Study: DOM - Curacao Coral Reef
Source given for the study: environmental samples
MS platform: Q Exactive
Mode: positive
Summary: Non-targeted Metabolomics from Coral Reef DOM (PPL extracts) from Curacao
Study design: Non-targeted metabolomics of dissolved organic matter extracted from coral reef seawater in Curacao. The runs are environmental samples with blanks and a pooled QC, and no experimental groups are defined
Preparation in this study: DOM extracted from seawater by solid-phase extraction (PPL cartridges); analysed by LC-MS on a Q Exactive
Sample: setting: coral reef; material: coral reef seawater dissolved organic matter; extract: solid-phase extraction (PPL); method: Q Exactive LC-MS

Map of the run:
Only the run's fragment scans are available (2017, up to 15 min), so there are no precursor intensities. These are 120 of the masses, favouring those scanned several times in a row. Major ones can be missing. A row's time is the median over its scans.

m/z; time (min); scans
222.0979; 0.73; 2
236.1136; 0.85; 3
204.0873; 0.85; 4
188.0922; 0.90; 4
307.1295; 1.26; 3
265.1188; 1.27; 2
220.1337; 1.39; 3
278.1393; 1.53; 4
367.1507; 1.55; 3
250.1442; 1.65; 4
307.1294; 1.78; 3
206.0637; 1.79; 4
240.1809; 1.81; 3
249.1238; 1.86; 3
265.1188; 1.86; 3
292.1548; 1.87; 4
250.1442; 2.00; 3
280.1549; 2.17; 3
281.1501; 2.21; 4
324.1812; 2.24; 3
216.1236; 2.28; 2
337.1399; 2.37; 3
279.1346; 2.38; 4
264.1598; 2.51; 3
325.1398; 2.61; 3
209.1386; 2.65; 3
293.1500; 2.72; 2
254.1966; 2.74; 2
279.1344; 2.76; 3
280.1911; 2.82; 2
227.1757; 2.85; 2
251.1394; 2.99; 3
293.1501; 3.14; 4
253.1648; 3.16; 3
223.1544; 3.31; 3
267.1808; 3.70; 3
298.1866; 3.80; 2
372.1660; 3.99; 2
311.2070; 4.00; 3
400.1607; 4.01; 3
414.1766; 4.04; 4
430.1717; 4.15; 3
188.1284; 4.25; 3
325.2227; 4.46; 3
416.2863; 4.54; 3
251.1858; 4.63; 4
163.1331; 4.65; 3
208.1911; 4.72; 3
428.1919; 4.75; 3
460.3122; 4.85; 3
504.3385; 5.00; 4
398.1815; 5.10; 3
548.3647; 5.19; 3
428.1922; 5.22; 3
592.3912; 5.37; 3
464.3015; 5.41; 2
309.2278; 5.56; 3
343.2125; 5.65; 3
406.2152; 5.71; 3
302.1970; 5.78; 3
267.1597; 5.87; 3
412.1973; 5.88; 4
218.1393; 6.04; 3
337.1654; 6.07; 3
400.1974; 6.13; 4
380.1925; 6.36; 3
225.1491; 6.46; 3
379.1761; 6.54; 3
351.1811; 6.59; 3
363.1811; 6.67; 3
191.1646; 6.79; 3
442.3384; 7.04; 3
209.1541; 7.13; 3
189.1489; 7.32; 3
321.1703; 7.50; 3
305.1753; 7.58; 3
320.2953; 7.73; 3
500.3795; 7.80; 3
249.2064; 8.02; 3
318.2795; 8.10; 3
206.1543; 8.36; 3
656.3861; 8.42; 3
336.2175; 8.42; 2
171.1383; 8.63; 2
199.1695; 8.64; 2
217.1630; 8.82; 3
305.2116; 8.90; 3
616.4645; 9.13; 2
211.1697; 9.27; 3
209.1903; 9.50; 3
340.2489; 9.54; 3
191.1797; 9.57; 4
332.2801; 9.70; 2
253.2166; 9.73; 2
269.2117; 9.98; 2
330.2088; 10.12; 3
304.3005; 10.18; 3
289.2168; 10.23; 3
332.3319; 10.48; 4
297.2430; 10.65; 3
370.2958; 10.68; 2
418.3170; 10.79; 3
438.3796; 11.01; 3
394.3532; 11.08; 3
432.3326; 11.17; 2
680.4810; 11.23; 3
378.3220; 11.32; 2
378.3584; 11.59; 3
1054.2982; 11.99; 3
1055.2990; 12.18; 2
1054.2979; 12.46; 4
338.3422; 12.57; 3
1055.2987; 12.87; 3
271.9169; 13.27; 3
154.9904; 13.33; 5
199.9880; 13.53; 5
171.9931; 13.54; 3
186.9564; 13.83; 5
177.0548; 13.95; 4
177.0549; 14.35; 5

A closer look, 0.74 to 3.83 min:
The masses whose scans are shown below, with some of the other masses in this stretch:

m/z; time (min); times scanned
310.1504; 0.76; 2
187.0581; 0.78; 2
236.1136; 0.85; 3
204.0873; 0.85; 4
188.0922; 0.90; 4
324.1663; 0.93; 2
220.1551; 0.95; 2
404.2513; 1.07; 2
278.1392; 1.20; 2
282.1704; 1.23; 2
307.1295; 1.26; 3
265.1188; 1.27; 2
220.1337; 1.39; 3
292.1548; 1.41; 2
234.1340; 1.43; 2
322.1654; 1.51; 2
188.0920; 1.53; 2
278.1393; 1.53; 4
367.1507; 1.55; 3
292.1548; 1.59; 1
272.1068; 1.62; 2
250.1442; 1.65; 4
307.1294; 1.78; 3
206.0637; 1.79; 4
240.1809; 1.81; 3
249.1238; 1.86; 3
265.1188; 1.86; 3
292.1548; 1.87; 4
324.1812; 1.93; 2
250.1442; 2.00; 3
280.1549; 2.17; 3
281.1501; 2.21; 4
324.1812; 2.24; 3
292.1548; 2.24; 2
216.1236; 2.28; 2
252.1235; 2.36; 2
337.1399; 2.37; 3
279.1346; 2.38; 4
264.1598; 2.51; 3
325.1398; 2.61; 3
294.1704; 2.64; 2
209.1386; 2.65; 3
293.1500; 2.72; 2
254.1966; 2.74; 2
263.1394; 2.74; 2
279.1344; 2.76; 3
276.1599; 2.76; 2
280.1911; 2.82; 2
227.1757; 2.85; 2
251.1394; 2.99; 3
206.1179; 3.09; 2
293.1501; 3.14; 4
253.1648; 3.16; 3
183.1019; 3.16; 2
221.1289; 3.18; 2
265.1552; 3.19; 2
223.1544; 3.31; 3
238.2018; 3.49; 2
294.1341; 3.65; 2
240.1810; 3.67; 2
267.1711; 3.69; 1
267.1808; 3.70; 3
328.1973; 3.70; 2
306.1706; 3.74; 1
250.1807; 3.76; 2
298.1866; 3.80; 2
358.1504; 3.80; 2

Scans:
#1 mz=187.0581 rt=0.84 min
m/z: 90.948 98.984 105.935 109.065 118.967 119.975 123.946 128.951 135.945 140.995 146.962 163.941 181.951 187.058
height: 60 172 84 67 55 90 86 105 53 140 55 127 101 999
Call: Ion formula probably C6H12NaO5+. This scan alone may not settle the call.

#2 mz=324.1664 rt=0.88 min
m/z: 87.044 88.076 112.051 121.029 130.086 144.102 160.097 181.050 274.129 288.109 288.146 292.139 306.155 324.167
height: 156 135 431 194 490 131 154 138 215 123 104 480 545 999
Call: C13H26NO8+; most likely C13H25NO8 as [M+H]+. No structure assigned. This scan alone may not settle the call.
Peak formulas, by exact mass:
324.167 C13H26NO8+ precursor
306.155 C13H24NO7+ loss of H2O
292.139 C12H22NO7+ loss of CH4O
274.129 C12H20NO6+
160.097 C7H14NO3+ loss of C6H12O5
144.102 C7H14NO2+ loss of C6H12O6
130.086 C6H12NO2+ loss of C7H14O6
121.029 C7H5O2+
88.076 C4H10NO+
87.044 C4H7O2+

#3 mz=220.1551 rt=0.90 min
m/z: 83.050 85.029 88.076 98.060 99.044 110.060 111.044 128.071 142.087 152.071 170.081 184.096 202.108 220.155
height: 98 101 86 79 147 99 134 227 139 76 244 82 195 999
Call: C10H22NO4+; most likely C10H21NO4 as [M+H]+. No structure assigned.
Peak formulas, by exact mass:
220.155 C10H22NO4+ precursor
142.087 C7H12NO2+
111.044 C6H7O2+
110.060 C6H8NO+
99.044 C5H7O2+
98.060 C5H8NO+
88.076 C4H10NO+ loss of C6H12O3
85.029 C4H5O2+
83.050 C5H7O+

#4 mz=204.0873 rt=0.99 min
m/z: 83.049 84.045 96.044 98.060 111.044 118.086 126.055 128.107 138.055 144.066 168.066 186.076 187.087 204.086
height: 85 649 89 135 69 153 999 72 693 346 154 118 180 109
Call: Composition C8H14NO5+; not identified further. May be an in-source fragment.
Peak formulas, by exact mass:
204.086 C8H14NO5+ precursor
186.076 C8H12NO4+ loss of H2O
168.066 C8H10NO3+ loss of 2 H2O
144.066 C6H10NO3+ loss of C2H4O2
138.055 C7H8NO2+
126.055 C6H8NO2+ loss of C2H6O3
118.086 C5H12NO2+ loss of C3H2O3
111.044 C6H7O2+ loss of C2H7NO3
98.060 C5H8NO+ loss of C3H6O4
96.044 C5H6NO+ loss of C3H8O4
84.045 C4H6NO+ loss of C4H8O4
83.049 C5H7O+ loss of C3H7NO4

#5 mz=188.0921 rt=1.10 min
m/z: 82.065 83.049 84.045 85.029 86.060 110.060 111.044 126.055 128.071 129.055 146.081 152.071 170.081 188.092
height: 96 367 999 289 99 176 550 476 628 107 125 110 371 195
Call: Composition C8H14NO4+; not identified further. Class: Organooxygen compounds.
Peak formulas, by exact mass:
188.092 C8H14NO4+ precursor
170.081 C8H12NO3+ loss of H2O
152.071 C8H10NO2+ loss of 2 H2O
146.081 C6H12NO3+ loss of C2H2O
129.055 C6H9O3+ loss of C2H5NO
128.071 C6H10NO2+ loss of C2H4O2
126.055 C6H8NO2+ loss of C2H6O2
111.044 C6H7O2+ loss of C2H7NO2
110.060 C6H8NO+ loss of C2H6O3
86.060 C4H8NO+ loss of C4H6O3
85.029 C4H5O2+ loss of C4H9NO2
84.045 C4H6NO+ loss of C4H8O3
83.049 C5H7O+ loss of C3H7NO3
82.065 C5H8N+ loss of C3H6O4

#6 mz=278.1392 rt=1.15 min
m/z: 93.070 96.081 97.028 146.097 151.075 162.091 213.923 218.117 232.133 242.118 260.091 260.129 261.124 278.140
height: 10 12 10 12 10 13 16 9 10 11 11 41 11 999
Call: Composition C15H20NO4+; not identified further.
Peak formulas, by exact mass:
278.140 C15H20NO4+ precursor
260.129 C15H18NO3+ loss of H2O
242.118 C15H16NO2+ loss of 2 H2O
232.133 C14H18NO2+ loss of CH2O2
218.117 C13H16NO2+ loss of C2H4O2
162.091 C10H12NO+ loss of C5H8O3
151.075 C9H11O2+ loss of C6H9NO2
146.097 C10H12N+ loss of C5H8O4
97.028 C5H5O2+ loss of C10H15NO2
96.081 C6H10N+ loss of C9H10O4
93.070 C7H9+ loss of C8H11NO4

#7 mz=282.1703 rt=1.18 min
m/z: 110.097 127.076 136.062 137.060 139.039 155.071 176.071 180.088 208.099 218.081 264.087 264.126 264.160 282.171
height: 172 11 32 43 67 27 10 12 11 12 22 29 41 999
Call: Composition C15H24NO4+; not identified further.
Peak formulas, by exact mass:
282.171 C15H24NO4+ precursor
264.160 C15H22NO3+ loss of H2O
155.071 C8H11O3+ loss of C7H13NO
139.039 C7H7O3+ loss of C8H17NO
137.060 C8H9O2+ loss of C7H15NO2
127.076 C7H11O2+ loss of C8H13NO2
110.097 C7H12N+ loss of C8H12O4

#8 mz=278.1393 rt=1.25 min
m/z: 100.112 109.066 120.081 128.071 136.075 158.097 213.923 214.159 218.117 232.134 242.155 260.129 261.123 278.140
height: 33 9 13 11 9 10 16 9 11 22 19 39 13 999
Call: Composition C15H20NO4+; not identified further.
Peak formulas, by exact mass:
278.140 C15H20NO4+ precursor
260.129 C15H18NO3+ loss of H2O
232.134 C14H18NO2+ loss of CH2O2
218.117 C13H16NO2+ loss of C2H4O2
158.097 C11H12N+ loss of C4H8O4
136.075 C8H10NO+ loss of C7H10O3
128.071 C6H10NO2+ loss of C9H10O2
120.081 C8H10N+ loss of C7H10O4
109.066 C7H9O+ loss of C8H11NO3
100.112 C6H14N+ loss of C9H6O4

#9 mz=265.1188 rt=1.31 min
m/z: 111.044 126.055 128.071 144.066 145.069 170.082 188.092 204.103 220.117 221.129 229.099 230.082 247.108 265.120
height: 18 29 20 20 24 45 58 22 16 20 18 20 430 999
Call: Composition C13H17N2O4+; not identified further.
Peak formulas, by exact mass:
265.120 C13H17N2O4+ precursor
247.108 C13H15N2O3+ loss of H2O
230.082 C13H12NO3+ loss of H2O + NH3
221.129 C12H17N2O2+ loss of CO2
204.103 C12H14NO2+ loss of CH3NO2
188.092 C8H14NO4+ loss of C5H3N
170.082 C8H12NO3+ loss of C5H5NO
144.066 C6H10NO3+ loss of C7H7NO
128.071 C6H10NO2+ loss of C7H7NO2
126.055 C6H8NO2+ loss of C7H9NO2
111.044 C6H7O2+ loss of C7H10N2O2

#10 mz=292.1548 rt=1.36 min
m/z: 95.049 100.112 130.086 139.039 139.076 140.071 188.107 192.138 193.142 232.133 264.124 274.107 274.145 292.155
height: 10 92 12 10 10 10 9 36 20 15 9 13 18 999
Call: Ion formula probably C16H22NO4+.
Peak formulas, by exact mass:
292.155 C16H22NO4+ precursor
264.124 C14H18NO4+ loss of C2H4
232.133 C14H18NO2+ loss of C2H4O2
192.138 C12H18NO+ loss of C4H4O3
188.107 C12H14NO+ loss of C4H8O3
140.071 C7H10NO2+ loss of C9H12O2
139.076 C8H11O2+ loss of C8H11NO2
139.039 C7H7O3+ loss of C9H15NO
130.086 C6H12NO2+ loss of C10H10O2
100.112 C6H14N+ loss of C10H8O4
95.049 C6H7O+ loss of C10H15NO3

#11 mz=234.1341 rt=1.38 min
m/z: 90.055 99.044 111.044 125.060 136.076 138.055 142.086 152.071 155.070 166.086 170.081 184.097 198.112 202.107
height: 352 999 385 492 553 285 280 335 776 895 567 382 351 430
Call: C10H20NO5+; most likely C10H19NO5 as [M+H]+. No structure assigned. Class: Organooxygen compounds.
Peak formulas, by exact mass:
202.107 C9H16NO4+ loss of CH4O
198.112 C10H16NO3+ loss of 2 H2O
184.097 C9H14NO3+
170.081 C8H12NO3+
166.086 C9H12NO2+
155.070 C8H11O3+
152.071 C8H10NO2+
142.086 C7H12NO2+ loss of C3H8O3
138.055 C7H8NO2+
136.076 C8H10NO+
125.060 C7H9O2+
111.044 C6H7O2+
99.044 C5H7O2+ loss of C5H13NO3
90.055 C3H8NO2+ loss of C7H12O3

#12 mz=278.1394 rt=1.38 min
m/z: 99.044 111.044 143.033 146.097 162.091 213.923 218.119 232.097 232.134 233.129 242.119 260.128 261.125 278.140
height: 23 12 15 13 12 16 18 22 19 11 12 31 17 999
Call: Composition C15H20NO4+; not identified further.
Peak formulas, by exact mass:
278.140 C15H20NO4+ precursor
260.128 C15H18NO3+ loss of H2O
232.134 C14H18NO2+ loss of CH2O2
232.097 C13H14NO3+ loss of C2H6O
218.119 C13H16NO2+ loss of C2H4O2
162.091 C10H12NO+ loss of C5H8O3
146.097 C10H12N+ loss of C5H8O4
143.033 C6H7O4+ loss of C9H13N
111.044 C6H7O2+ loss of C9H13NO2
99.044 C5H7O2+ loss of C10H13NO2

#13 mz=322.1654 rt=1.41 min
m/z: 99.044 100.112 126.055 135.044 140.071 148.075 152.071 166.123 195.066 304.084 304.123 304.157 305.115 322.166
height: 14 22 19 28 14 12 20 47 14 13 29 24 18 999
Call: Composition C17H24NO5+; not identified further.
Peak formulas, by exact mass:
322.166 C17H24NO5+ precursor
195.066 C10H11O4+ loss of C7H13NO
166.123 C10H16NO+ loss of C7H8O4
152.071 C8H10NO2+ loss of C9H14O3
148.075 C9H10NO+ loss of C8H14O4
140.071 C7H10NO2+ loss of C10H14O3
135.044 C8H7O2+ loss of C9H17NO3
126.055 C6H8NO2+ loss of C11H16O3
100.112 C6H14N+
99.044 C5H7O2+

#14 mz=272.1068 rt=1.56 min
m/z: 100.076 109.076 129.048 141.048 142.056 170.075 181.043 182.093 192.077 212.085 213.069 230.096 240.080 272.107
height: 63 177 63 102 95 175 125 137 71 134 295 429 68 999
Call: C11H18N3O3S+; most likely C11H17N3O3S as [M+H]+. No structure assigned. Class: Carboxylic acids and derivatives.
Ranked candidates for C11H17N3O3S [M+H]+:
11% COC(=O)C(Cc1c(SC)ncn1C)NC(C)=O (in silico)
89% not listed
Peak formulas, by exact mass:
272.107 C11H18N3O3S+ precursor
240.080 C10H14N3O2S+ loss of CH4O
230.096 C9H16N3O2S+ loss of C2H2O
213.069 C9H13N2O2S+ loss of C2H5NO
212.085 C9H14N3OS+ loss of C2H4O2
192.077 C9H10N3O2+
182.093 C8H12N3O2+ loss of C3H6OS
181.043 C8H9N2OS+ loss of C3H9NO2
170.075 C7H12N3S+ loss of C4H6O3
141.048 C6H9N2S+ loss of C5H9NO3
129.048 C5H9N2S+ loss of C6H9NO3
109.076 C6H9N2+ loss of C5H9NO3S
100.076 C5H10NO+ loss of C6H8N2O2S

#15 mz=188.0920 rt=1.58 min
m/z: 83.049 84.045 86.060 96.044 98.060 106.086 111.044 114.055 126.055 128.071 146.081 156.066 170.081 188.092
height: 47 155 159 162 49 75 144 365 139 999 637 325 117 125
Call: Composition C8H14NO4+; not identified further. Class: Organooxygen compounds.
Peak formulas, by exact mass:
188.092 C8H14NO4+ precursor
170.081 C8H12NO3+ loss of H2O
156.066 C7H10NO3+ loss of CH4O
146.081 C6H12NO3+ loss of C2H2O
128.071 C6H10NO2+ loss of C2H4O2
126.055 C6H8NO2+ loss of C2H6O2
114.055 C5H8NO2+ loss of C3H6O2
111.044 C6H7O2+ loss of C2H7NO2
106.086 C4H12NO2+ loss of C4H2O2
98.060 C5H8NO+ loss of C3H6O3
96.044 C5H6NO+ loss of C3H8O3
86.060 C4H8NO+ loss of C4H6O3
84.045 C4H6NO+ loss of C4H8O3
83.049 C5H7O+ loss of C3H7NO3

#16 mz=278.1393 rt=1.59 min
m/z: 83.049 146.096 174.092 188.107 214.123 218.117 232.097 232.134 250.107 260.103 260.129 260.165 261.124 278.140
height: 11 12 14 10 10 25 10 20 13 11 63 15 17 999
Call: Composition C15H20NO4+; not identified further.
Peak formulas, by exact mass:
278.140 C15H20NO4+ precursor
260.129 C15H18NO3+ loss of H2O
250.107 C13H16NO4+ loss of C2H4
232.134 C14H18NO2+ loss of CH2O2
232.097 C13H14NO3+ loss of C2H6O
218.117 C13H16NO2+ loss of C2H4O2
214.123 C14H16NO+ loss of CH2O2 + H2O
188.107 C12H14NO+ loss of C3H6O3
174.092 C11H12NO+ loss of C4H8O3
146.096 C10H12N+ loss of C5H8O4
83.049 C5H7O+ loss of C10H13NO3

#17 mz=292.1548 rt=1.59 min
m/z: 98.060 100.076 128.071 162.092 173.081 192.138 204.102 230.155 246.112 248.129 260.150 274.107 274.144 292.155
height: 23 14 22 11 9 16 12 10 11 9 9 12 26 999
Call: Composition C16H22NO4+; not identified further.
Peak formulas, by exact mass:
292.155 C16H22NO4+ precursor
274.144 C16H20NO3+ loss of H2O
248.129 C14H18NO3+ loss of C2H4O
204.102 C12H14NO2+ loss of C4H8O2
192.138 C12H18NO+ loss of C4H4O3
173.081 C8H13O4+ loss of C8H9N
162.092 C10H12NO+ loss of C6H10O3
128.071 C6H10NO2+ loss of C10H12O2
100.076 C5H10NO+ loss of C11H12O3
98.060 C5H8NO+ loss of C11H14O3

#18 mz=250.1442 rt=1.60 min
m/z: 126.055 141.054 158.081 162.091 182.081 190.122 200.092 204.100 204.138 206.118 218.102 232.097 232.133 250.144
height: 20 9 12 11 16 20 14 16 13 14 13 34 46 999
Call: Composition C14H20NO3+; not identified further.
Peak formulas, by exact mass:
250.144 C14H20NO3+ precursor
232.133 C14H18NO2+ loss of H2O
206.118 C12H16NO2+ loss of C2H4O
204.138 C13H18NO+ loss of CH2O2
190.122 C12H16NO+ loss of C2H4O2
182.081 C9H12NO3+ loss of C5H8
162.091 C10H12NO+ loss of C4H8O2
158.081 C7H12NO3+ loss of C7H8
141.054 C7H9O3+ loss of C7H11N
126.055 C6H8NO2+ loss of C8H12O

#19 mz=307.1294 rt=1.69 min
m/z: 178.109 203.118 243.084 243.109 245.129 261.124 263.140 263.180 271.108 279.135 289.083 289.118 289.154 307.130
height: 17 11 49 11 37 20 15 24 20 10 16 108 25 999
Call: Composition C15H19N2O5+; not identified further. May be an in-source fragment.
Peak formulas, by exact mass:
307.130 C15H19N2O5+ precursor
289.118 C15H17N2O4+ loss of H2O
279.135 C14H19N2O4+ loss of CO
271.108 C15H15N2O3+ loss of 2 H2O
263.140 C14H19N2O3+ loss of CO2
261.124 C14H17N2O3+ loss of CH2O2
245.129 C14H17N2O2+ loss of CH2O3
203.118 C12H15N2O+ loss of C3H4O4
178.109 C10H14N2O+•

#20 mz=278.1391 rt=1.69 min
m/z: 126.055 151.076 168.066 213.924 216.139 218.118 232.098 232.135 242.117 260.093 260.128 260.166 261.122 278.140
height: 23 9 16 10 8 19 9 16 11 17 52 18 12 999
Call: Composition C15H20NO4+; not identified further.
Peak formulas, by exact mass:
278.140 C15H20NO4+ precursor
260.128 C15H18NO3+ loss of H2O
242.117 C15H16NO2+ loss of 2 H2O
232.098 C13H14NO3+ loss of C2H6O
218.118 C13H16NO2+ loss of C2H4O2
216.139 C14H18NO+ loss of CH2O3
168.066 C8H10NO3+ loss of C7H10O
151.076 C9H11O2+ loss of C6H9NO2
126.055 C6H8NO2+ loss of C9H12O2

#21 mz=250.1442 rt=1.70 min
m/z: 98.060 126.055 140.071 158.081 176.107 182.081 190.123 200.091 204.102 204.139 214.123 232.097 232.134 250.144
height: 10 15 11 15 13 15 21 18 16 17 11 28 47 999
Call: Composition C14H20NO3+; not identified further.
Peak formulas, by exact mass:
250.144 C14H20NO3+ precursor
232.134 C14H18NO2+ loss of H2O
214.123 C14H16NO+ loss of 2 H2O
204.139 C13H18NO+ loss of CH2O2
204.102 C12H14NO2+ loss of C2H6O
190.123 C12H16NO+ loss of C2H4O2
182.081 C9H12NO3+ loss of C5H8
176.107 C11H14NO+ loss of C3H6O2
158.081 C7H12NO3+ loss of C7H8
140.071 C7H10NO2+ loss of C7H10O
126.055 C6H8NO2+ loss of C8H12O
98.060 C5H8NO+ loss of C9H12O2

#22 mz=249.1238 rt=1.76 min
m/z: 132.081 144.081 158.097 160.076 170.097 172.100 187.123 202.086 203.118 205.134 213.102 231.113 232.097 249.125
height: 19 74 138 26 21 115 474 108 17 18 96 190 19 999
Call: C13H17N2O3+; most likely C13H16N2O3 as [M+H]+. No structure assigned.
Peak formulas, by exact mass:
249.125 C13H17N2O3+ precursor
231.113 C13H15N2O2+ loss of H2O
213.102 C13H13N2O+ loss of 2 H2O
202.086 C12H12NO2+ loss of CH5NO
187.123 C12H15N2+ loss of CH2O3
172.100 C11H12N2+•
170.097 C12H12N+ loss of CH5NO3
160.076 C10H10NO+ loss of C3H7NO2
158.097 C11H12N+ loss of C2H5NO3
144.081 C10H10N+ loss of C3H7NO3

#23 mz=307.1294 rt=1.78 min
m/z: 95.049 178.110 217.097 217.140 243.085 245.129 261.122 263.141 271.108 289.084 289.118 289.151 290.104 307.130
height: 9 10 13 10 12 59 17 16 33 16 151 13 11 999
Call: Composition C15H19N2O5+; not identified further.
Peak formulas, by exact mass:
307.130 C15H19N2O5+ precursor
289.118 C15H17N2O4+ loss of H2O
271.108 C15H15N2O3+ loss of 2 H2O
245.129 C14H17N2O2+ loss of CH2O3
217.097 C12H13N2O2+ loss of C3H6O3
95.049 C6H7O+

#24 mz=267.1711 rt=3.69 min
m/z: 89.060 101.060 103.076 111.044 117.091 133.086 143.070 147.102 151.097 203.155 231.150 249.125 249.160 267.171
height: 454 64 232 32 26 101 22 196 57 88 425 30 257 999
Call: Composition C14H23N2O3+; not identified further.
Peak formulas, by exact mass:
267.171 C14H23N2O3+ precursor
249.160 C14H21N2O2+ loss of H2O
231.150 C14H19N2O+ loss of 2 H2O
203.155 C13H19N2+ loss of CH2O2 + H2O
147.102 C7H15O3+ loss of C7H8N2
143.070 C7H11O3+ loss of C7H12N2
117.091 C6H13O2+ loss of C8H10N2O
111.044 C6H7O2+ loss of C8H16N2O
103.076 C5H11O2+ loss of C9H12N2O
101.060 C5H9O2+ loss of C9H14N2O

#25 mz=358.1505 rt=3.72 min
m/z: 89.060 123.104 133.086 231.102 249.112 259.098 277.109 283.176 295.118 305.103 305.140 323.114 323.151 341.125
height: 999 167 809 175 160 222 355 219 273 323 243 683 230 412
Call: C16H24NO8+; most likely C16H20O8 as [M+NH4]+. No structure assigned.
Peak formulas, by exact mass:
305.103 C16H17O6+ loss of 2 H2O + NH3
295.118 C15H19O6+ loss of CH5NO2
259.098 C15H15O4+
249.112 C14H17O4+ loss of C2H7NO4
231.102 C14H15O3+
133.086 C6H13O3+
89.060 C4H9O2+

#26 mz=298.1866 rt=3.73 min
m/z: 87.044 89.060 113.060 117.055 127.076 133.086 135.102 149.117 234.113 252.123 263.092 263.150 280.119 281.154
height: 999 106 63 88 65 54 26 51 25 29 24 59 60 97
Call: C12H28NO7+; most likely C12H24O7 as [M+NH4]+. No structure assigned.
Peak formulas, by exact mass:
149.117 C7H17O3+ loss of C5H11NO4
133.086 C6H13O3+ loss of C6H15NO4
127.076 C7H11O2+
117.055 C5H9O3+
113.060 C6H9O2+
89.060 C4H9O2+
87.044 C4H7O2+

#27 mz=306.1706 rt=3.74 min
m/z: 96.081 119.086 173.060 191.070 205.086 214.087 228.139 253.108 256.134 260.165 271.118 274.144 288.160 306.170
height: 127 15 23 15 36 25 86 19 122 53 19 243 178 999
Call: C17H24NO4+; most likely C17H23NO4 as [M+H]+. No structure assigned.
Peak formulas, by exact mass:
306.170 C17H24NO4+ precursor
288.160 C17H22NO3+ loss of H2O
274.144 C16H20NO3+ loss of CH4O
260.165 C16H22NO2+ loss of CH2O2
256.134 C16H18NO2+
228.139 C15H18NO+ loss of C2H6O3
205.086 C12H13O3+ loss of C5H11NO
191.070 C11H11O3+ loss of C6H13NO
173.060 C11H9O2+ loss of C6H15NO2
119.086 C9H11+ loss of C8H13NO4
96.081 C6H10N+

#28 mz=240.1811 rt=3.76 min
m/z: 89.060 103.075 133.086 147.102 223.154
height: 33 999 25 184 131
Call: [M+NH4]+ of C10H22O5: Tetraglyme, COCCOCCOCCOCCOC. Class: Organooxygen compounds.
Ranked candidates for C10H22O5 [M+NH4]+:
97% Tetraglyme, COCCOCCOCCOCCOC
3% not listed
Peak formulas, by exact mass:
223.154 C10H23O5+ loss of NH3
147.102 C7H15O3+
103.075 C5H11O2+

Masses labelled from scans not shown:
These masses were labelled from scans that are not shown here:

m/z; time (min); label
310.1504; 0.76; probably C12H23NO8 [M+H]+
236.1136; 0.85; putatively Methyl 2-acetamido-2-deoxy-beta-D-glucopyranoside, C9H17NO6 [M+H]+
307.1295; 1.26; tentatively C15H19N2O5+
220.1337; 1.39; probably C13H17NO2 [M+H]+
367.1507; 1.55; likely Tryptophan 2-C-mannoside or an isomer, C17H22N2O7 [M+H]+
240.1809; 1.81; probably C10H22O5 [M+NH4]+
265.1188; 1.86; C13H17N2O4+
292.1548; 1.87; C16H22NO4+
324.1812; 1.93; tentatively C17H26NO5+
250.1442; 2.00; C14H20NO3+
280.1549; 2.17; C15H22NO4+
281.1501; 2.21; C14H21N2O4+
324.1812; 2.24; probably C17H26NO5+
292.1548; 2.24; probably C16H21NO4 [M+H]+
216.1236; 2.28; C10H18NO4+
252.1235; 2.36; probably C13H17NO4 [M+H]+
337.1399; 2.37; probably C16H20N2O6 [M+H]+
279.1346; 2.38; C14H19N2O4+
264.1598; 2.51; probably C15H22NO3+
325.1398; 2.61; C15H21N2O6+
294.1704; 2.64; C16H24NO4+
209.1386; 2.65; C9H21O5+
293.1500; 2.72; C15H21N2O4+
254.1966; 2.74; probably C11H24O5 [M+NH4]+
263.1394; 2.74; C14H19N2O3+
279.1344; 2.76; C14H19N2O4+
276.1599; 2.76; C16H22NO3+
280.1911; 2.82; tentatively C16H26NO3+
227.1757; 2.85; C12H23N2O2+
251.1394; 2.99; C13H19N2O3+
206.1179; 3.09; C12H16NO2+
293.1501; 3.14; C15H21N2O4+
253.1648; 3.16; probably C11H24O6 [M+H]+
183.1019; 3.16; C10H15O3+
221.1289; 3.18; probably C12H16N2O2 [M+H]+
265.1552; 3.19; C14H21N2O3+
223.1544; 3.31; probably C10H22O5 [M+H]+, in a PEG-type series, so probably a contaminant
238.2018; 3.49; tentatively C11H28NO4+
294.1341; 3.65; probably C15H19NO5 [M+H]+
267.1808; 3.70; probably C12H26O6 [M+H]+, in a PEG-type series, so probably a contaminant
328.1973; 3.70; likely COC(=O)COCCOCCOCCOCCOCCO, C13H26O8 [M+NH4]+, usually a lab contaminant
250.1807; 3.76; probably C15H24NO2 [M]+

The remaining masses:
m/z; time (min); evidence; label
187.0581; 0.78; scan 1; tentatively C6H12NaO5+
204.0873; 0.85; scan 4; C8H14NO5+
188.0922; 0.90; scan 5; C8H14NO4+
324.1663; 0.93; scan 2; probably C13H25NO8 [M+H]+
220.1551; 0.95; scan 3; probably C10H21NO4 [M+H]+
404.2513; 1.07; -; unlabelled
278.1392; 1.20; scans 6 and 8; C15H20NO4+
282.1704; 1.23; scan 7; C15H24NO4+
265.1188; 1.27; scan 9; C13H17N2O4+
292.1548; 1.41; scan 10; tentatively C16H22NO4+
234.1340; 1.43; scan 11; probably C10H19NO5 [M+H]+
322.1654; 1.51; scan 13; C17H24NO5+
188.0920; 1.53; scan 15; C8H14NO4+
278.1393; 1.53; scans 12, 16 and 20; C15H20NO4+
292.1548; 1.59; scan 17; C16H22NO4+
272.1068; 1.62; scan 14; probably C11H17N3O3S [M+H]+
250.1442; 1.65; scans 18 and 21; C14H20NO3+
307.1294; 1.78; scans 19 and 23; C15H19N2O5+
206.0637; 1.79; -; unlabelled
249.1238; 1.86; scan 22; probably C13H16N2O3 [M+H]+
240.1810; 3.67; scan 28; Tetraglyme, C10H22O5 [M+NH4]+, usually a lab contaminant
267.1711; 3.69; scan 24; C14H23N2O3+
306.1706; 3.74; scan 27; probably C17H23NO4 [M+H]+
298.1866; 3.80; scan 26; probably C12H24O7 [M+NH4]+
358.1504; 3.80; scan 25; probably C16H20O8 [M+NH4]+